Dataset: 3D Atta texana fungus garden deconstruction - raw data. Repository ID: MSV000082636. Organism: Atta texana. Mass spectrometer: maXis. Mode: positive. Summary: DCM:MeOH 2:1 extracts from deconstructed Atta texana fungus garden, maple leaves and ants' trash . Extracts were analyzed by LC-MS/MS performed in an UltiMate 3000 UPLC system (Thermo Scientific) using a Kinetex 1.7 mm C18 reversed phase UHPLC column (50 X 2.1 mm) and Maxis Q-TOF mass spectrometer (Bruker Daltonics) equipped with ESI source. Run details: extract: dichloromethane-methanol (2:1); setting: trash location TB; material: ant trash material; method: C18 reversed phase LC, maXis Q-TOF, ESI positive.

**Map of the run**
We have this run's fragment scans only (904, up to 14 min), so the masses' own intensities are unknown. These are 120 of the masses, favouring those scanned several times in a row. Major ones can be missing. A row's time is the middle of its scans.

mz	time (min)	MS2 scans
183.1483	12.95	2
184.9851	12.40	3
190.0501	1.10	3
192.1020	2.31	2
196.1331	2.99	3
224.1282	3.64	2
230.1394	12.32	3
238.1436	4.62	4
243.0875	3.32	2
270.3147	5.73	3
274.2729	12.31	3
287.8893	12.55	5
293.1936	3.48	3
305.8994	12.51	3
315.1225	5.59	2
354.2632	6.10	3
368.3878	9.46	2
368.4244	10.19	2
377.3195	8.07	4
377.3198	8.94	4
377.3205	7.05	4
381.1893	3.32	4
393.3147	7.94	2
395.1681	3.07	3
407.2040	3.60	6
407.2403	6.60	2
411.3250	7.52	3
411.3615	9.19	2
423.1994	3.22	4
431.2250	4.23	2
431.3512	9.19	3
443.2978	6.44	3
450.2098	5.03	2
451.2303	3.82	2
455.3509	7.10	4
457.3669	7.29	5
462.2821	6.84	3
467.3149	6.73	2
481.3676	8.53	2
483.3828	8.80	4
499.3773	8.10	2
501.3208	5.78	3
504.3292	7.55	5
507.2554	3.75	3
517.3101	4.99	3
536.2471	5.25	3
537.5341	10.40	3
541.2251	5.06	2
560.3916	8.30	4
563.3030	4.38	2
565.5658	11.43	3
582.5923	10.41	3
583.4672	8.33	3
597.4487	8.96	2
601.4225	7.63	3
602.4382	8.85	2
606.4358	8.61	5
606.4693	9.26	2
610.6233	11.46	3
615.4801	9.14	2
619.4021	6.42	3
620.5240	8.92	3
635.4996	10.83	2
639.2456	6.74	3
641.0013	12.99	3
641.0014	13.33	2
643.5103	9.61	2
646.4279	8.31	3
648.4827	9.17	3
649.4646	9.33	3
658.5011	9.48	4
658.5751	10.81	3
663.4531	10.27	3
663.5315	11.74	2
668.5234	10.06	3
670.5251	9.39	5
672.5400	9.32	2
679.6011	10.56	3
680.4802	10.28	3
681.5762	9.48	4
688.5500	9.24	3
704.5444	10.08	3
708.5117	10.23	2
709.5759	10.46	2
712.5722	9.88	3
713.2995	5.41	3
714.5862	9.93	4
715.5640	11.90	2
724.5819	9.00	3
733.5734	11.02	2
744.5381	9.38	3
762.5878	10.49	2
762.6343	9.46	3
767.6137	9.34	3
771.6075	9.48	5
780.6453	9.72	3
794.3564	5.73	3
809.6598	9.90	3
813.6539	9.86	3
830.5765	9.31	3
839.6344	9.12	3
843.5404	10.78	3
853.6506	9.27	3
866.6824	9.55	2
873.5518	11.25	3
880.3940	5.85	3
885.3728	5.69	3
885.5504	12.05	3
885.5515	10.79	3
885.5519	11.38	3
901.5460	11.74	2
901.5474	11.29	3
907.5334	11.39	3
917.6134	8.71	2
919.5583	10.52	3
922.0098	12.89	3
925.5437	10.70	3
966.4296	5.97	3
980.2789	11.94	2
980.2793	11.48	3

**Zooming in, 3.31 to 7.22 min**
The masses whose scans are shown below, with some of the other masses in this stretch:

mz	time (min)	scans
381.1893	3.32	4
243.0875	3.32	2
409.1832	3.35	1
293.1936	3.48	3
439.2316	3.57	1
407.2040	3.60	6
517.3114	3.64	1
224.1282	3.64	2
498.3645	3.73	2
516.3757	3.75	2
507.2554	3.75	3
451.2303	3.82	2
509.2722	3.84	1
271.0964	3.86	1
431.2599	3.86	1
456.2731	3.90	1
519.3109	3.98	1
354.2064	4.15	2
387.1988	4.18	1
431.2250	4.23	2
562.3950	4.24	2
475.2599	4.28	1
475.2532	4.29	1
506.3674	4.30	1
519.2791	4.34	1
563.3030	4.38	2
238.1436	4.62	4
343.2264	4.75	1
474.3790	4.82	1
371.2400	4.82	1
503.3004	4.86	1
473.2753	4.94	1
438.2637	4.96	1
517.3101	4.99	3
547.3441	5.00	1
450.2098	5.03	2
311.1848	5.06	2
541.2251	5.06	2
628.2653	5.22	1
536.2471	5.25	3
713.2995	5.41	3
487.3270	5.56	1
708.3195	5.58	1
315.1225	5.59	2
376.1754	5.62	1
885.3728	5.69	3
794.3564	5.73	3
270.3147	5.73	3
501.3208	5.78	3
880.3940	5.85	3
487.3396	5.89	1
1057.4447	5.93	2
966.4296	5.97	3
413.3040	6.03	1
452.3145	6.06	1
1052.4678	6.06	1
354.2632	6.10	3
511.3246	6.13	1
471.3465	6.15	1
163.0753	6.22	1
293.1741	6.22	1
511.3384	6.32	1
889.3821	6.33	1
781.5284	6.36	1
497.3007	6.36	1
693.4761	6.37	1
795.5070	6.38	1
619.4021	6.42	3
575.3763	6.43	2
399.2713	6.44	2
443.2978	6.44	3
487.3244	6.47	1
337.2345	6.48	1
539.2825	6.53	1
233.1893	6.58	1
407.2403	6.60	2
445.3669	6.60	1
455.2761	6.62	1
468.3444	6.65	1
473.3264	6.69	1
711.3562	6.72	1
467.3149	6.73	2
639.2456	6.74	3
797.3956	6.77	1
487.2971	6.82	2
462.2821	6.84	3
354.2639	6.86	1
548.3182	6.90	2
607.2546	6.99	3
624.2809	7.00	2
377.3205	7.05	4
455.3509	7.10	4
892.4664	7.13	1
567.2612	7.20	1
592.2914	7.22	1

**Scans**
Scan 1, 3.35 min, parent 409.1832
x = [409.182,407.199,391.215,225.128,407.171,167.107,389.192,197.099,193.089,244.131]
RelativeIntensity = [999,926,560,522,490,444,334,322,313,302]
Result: Small ions: 167.107 C10H15O2+.

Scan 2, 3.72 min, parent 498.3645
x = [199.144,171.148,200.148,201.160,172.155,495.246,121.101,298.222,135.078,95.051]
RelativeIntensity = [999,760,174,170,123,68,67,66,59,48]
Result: Peaks explained: 201.160 C10H21N2O2+, 199.144 C10H19N2O2+, 172.155 C7H18N5+, 171.148 C9H19N2O+, 121.101 C9H13+. Ion C25H48N5O5+, likely [M+H]+ of C25H47N5O5; structure open. Estimated probability 0.74. Class: Carboxylic acids and derivatives.
Possible structures for C25H47N5O5 [M+H]+ (probability):
  CC(C)C(C=O)NC(=O)C(NC(=O)C(NC(=O)C(NC(=O)C(N)C(C)C)C(C)C)C(C)C)C(C)C (in silico), p=0.12
  not listed, p=0.88

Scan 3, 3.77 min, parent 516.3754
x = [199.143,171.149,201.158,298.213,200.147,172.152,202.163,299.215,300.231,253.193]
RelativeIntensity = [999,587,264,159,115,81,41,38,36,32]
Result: Tentative composition C25H50N5O6+. This ion alone may not settle the call. Estimated probability 0.67.

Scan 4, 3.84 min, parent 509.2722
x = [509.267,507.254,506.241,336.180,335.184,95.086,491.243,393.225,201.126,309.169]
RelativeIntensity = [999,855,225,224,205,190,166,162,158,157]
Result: Small ions: 95.086 C7H11+.

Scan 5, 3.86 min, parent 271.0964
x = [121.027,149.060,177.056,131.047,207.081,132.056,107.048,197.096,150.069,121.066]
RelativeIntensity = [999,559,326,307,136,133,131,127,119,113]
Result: Peaks explained: 207.081 C15H11O+, 197.096 C14H13O+, 149.060 C9H9O2+, 107.048 C7H7O+. Ion C16H15O4+, likely [M+H]+ of C16H14O4; structure open.

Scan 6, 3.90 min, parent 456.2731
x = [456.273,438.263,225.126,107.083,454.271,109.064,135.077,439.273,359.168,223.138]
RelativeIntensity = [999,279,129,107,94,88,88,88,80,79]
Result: Fragment formulas: 438.263 C27H36NO4+, 225.126 C16H17O+, 109.064 C7H9O+. Tentative composition C27H38NO5+.

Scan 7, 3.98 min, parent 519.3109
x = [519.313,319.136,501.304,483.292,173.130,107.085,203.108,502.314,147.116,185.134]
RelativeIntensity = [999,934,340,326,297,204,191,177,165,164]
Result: Small ions: 107.085 C8H11+.

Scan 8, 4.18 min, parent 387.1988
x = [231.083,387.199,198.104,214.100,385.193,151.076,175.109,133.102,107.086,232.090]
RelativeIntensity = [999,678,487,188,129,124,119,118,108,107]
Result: Small ions: 151.076 C9H11O2+, 107.086 C8H11+.

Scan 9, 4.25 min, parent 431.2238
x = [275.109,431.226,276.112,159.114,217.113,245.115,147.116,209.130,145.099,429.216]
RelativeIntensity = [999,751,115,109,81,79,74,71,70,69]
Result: Small ions: 147.116 C11H15+.

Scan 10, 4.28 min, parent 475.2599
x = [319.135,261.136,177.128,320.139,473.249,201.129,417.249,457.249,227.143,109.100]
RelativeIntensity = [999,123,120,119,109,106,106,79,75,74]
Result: Unknown.

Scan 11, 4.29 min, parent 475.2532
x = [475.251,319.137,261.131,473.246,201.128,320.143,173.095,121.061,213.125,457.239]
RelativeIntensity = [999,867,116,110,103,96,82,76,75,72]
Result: No annotation.

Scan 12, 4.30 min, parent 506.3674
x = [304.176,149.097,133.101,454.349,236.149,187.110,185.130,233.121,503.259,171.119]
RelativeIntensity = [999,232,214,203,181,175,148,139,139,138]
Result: Tentative composition C26H52NO8+. This scan alone may not settle the call.

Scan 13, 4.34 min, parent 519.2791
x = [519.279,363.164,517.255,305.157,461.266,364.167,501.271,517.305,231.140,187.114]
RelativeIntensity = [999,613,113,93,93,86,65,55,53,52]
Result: No confident match or formula.

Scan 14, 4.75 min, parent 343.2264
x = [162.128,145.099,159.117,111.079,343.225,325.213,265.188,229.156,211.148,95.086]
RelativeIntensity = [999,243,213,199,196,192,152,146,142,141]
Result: Assigned product ions: 211.148 C16H19+, 159.117 C12H15+. Ion formula C22H31O3+; adduct and structure open. Much of the strong signal is not assigned to this ion.

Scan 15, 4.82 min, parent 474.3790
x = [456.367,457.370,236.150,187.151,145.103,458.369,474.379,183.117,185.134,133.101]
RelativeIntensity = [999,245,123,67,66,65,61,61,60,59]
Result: Tentative formulas, best first: C26H52NO6+ 0.90. Top candidate: [M+H]+ of C26H51NO6. Assuming C26H52NO6+: assigned ions: 456.367 C26H50NO5+, 236.150 C10H22NO5+, 183.117 C14H15+. Precursor loses H2O to 456.367.

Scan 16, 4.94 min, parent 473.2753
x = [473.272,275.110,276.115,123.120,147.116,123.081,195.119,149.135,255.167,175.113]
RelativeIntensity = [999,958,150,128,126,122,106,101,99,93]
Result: Small ions: 147.116 C11H15+, 123.081 C8H11O+.

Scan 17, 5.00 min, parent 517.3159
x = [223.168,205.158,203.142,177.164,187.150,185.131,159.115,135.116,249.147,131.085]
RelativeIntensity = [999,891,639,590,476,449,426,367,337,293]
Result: Fragments: 205.158 C14H21O+, 203.142 C14H19O+, 177.164 C13H21+. Ion formula C30H45O7+; adduct and structure open.

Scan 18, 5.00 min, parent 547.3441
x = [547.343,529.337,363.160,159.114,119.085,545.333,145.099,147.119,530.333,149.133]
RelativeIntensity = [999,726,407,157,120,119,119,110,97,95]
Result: Small ions: 149.133 C11H17+, 119.085 C9H11+.

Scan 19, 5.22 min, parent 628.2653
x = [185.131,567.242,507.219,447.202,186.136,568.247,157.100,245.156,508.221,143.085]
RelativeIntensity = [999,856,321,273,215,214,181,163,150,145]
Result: Small ions: 143.085 C11H11+.

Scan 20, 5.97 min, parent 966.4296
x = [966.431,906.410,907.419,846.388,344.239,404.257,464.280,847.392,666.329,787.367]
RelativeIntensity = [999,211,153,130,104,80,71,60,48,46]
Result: Precursor loses C2H4O2 to 906.410.

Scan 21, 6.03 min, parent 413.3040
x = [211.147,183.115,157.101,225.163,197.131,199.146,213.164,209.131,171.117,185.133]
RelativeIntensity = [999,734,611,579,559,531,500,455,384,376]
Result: Small ions: 171.117 C13H15+, 157.101 C12H13+.

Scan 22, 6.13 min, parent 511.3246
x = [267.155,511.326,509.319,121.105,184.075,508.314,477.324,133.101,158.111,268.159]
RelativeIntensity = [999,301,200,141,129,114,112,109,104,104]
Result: Small ions: 133.101 C10H13+.

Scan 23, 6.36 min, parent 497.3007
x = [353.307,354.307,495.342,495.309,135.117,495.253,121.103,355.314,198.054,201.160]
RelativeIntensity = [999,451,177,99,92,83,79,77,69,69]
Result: Peaks explained: 201.160 C10H21N2O2+, 198.054 C12H8NO2+, 135.117 C10H15+. Tentative composition C29H41N2O5+. Estimated probability 0.60.

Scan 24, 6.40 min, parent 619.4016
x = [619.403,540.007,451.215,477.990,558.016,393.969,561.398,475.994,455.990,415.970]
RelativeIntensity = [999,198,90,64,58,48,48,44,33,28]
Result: Tentative composition C30H60NaO11+.

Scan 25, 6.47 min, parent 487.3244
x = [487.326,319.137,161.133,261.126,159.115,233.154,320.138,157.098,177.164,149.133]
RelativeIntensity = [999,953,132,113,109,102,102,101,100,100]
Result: Ion C24H48NaO8+, likely [M+Na]+ of C24H48O8; structure open. This scan alone may not settle the call. Estimated probability 0.85.
Possible structures for C24H48O8 [M+Na]+ (probability):
  3,6,9,12,15,18-Hexaoxatriacontanoic acid, CCCCCCCCCCCCOCCOCCOCCOCCOCCOCC(=O)O, p=0.10
  CCCCCCCCCCCCOC(=O)COCCOCCOCCOCCOCCO (in silico), p=0.04
  not listed, p=0.86

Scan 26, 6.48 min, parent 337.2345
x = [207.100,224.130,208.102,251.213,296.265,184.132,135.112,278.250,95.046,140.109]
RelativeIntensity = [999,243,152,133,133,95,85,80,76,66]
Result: [M+Na]+ of C18H34O4; best candidate, uncertain: Dibutyl sebacate, CCCCOC(=O)CCCCCCCCC(=O)OCCCC. Estimated probability 0.57.

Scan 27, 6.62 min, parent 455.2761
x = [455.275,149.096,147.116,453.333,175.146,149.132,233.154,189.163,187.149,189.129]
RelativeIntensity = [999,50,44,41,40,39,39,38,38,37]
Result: Fragment formulas: 233.154 C15H21O2+, 149.132 C11H17+, 149.096 C10H13O+, 147.116 C11H15+. Tentative composition C26H40NaO5+. Estimated probability 0.60.

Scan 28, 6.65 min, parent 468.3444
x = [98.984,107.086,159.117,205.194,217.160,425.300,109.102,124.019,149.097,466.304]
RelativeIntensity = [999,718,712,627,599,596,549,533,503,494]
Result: Tentative composition C23H51NO6P+. This scan alone may not settle the call.

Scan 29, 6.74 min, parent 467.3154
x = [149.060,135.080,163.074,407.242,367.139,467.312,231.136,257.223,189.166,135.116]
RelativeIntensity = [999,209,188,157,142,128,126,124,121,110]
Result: Tentative composition C30H43O4+. This scan alone may not settle the call. Estimated probability 0.85.

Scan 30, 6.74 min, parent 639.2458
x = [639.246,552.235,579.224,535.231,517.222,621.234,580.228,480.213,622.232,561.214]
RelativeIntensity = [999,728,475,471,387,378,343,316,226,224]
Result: Fragment formulas: 621.234 C35H33N4O7+, 579.224 C33H31N4O6+, 561.214 C33H29N4O5+, 480.213 C26H30N3O6+. Ion C35H35N4O8+, likely [M+H]+ of C35H34N4O8; structure open. Estimated probability 0.95. Class: Tetrapyrroles and derivatives.

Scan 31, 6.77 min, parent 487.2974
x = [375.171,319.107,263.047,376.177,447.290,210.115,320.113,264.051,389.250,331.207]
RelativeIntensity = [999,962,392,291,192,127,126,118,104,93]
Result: Ion formula C29H44O4P+; adduct and structure open. This scan alone may not settle the call.

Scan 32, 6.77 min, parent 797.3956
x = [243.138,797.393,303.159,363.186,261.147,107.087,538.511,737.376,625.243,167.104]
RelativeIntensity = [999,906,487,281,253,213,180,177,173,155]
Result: Precursor loses C2H4O2 to 737.376.

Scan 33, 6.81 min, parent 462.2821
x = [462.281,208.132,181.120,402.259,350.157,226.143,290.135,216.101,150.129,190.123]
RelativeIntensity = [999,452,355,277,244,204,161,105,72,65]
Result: Assigned ions: 350.157 C16H25NNaO6+, 226.143 C12H20NO3+, 208.132 C12H18NO2+, 181.120 C9H18NaO2+. Tentative composition C24H41NNaO6+. Estimated probability 0.62.

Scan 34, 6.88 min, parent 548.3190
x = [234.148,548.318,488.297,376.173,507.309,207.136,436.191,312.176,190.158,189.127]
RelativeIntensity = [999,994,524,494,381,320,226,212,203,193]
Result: Precursor loses C2H4O2 to 488.297.

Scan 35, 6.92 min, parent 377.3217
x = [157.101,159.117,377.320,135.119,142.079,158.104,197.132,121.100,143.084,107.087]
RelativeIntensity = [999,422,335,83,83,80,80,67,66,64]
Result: Tentative composition C28H41+. This ion alone may not settle the call. Estimated probability 0.61.

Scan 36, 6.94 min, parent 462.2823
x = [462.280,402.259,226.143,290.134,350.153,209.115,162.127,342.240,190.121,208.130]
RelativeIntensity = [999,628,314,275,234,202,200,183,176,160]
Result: Ion C24H41NNaO6+, likely [M+Na]+ of C24H41NO6; structure open. Estimated probability 0.77.

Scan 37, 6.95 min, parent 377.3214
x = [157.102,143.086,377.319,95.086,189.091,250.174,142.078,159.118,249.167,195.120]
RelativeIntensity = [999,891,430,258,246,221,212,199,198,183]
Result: Tentative composition C28H41+. This scan alone may not settle the call. Estimated probability 0.68.

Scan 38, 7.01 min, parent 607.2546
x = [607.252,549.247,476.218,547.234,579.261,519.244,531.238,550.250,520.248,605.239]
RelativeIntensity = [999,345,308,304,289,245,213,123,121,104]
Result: Tentative composition C35H35N4O6+. This scan alone may not settle the call. Estimated probability 0.82.

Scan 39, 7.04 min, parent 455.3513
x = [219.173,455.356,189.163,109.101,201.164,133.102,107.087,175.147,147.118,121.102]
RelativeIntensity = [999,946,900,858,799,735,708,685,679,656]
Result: Small ions: 109.101 C8H13+.

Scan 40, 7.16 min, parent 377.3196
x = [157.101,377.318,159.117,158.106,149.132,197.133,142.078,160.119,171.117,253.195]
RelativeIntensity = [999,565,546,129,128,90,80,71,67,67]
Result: Peaks explained: 197.133 C15H17+, 159.117 C12H15+, 157.101 C12H13+, 149.132 C11H17+. Tentative composition C28H41+. Estimated probability 0.75.

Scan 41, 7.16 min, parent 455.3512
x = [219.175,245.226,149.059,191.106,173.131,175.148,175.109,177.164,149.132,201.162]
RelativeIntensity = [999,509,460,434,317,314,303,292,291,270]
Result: Ion formula C30H47O3+; adduct and structure open. This scan alone may not settle the call. Estimated probability 0.98.

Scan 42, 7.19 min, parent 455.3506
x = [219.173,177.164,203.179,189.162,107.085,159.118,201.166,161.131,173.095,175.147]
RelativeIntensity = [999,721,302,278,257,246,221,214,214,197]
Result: Ion formula C30H47O3+; adduct and structure open. This scan alone may not settle the call.

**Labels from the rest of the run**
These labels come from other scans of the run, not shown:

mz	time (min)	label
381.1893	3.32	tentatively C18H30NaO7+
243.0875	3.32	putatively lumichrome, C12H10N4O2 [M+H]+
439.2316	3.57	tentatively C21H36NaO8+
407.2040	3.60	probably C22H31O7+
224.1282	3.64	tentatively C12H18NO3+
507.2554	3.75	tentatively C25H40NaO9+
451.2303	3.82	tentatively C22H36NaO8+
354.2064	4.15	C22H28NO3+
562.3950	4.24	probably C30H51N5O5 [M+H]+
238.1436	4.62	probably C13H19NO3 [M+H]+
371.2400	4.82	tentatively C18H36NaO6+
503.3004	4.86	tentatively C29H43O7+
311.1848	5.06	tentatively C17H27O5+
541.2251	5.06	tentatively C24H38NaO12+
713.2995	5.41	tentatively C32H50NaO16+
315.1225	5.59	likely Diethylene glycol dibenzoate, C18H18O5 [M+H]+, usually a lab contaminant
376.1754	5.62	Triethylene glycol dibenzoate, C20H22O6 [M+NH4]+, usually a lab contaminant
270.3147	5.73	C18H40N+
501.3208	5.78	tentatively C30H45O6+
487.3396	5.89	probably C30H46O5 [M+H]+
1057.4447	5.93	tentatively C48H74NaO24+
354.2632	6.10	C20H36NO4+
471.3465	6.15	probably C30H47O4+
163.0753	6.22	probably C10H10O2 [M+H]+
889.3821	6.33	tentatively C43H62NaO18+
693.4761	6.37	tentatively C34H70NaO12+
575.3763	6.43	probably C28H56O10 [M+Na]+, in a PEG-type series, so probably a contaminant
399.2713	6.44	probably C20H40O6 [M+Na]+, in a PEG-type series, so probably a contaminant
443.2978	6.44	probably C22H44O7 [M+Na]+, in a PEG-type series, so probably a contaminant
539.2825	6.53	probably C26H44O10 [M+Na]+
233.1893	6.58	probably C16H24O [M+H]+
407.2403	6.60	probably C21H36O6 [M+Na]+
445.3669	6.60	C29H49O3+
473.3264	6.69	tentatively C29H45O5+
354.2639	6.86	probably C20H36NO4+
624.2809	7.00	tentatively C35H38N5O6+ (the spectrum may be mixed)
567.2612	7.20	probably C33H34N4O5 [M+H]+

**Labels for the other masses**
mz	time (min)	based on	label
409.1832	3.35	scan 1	unlabelled
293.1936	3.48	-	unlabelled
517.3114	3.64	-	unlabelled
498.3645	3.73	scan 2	probably C25H47N5O5 [M+H]+
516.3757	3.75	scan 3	tentatively C25H50N5O6+
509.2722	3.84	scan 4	unlabelled
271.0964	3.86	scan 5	probably C16H14O4 [M+H]+
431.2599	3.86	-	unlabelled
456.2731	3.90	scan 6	tentatively C27H38NO5+
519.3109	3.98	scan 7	unlabelled
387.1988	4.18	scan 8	unlabelled
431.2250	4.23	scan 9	unlabelled
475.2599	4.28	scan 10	unlabelled
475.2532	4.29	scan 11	unlabelled
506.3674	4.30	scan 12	tentatively C26H52NO8+
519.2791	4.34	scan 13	unlabelled
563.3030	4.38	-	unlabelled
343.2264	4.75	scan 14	probably C22H31O3+ (the spectrum may be mixed)
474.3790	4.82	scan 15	unlabelled
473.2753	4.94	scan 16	unlabelled
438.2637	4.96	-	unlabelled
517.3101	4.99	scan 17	probably C30H45O7+
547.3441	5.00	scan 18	unlabelled
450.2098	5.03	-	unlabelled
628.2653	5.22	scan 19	unlabelled
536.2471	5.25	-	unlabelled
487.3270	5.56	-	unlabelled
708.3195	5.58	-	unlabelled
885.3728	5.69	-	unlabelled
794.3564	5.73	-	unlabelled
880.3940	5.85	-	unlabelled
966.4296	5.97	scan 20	unlabelled
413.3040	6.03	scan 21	unlabelled
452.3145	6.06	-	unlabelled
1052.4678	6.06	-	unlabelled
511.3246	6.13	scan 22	unlabelled
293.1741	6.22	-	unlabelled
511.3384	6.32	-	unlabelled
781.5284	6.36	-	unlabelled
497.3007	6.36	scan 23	tentatively C29H41N2O5+
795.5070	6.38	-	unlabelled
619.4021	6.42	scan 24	tentatively C30H60NaO11+, in a PEG-type series, so probably a contaminant
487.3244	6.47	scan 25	probably C24H48O8 [M+Na]+, in a PEG-type series, so probably a contaminant
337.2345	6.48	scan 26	tentatively Dibutyl sebacate, C18H34O4 [M+Na]+, usually a lab contaminant
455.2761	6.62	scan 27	tentatively C26H40NaO5+
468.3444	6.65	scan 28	tentatively C23H51NO6P+
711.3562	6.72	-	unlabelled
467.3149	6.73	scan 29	tentatively C30H43O4+
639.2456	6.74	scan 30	probably C35H34N4O8 [M+H]+
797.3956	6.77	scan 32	unlabelled
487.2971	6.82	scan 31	probably C29H44O4P+
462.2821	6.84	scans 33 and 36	probably C24H41NO6 [M+Na]+
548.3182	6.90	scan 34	unlabelled
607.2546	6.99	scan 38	tentatively C35H35N4O6+
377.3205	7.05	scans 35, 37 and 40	tentatively C28H41+
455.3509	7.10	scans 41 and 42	probably C30H47O3+
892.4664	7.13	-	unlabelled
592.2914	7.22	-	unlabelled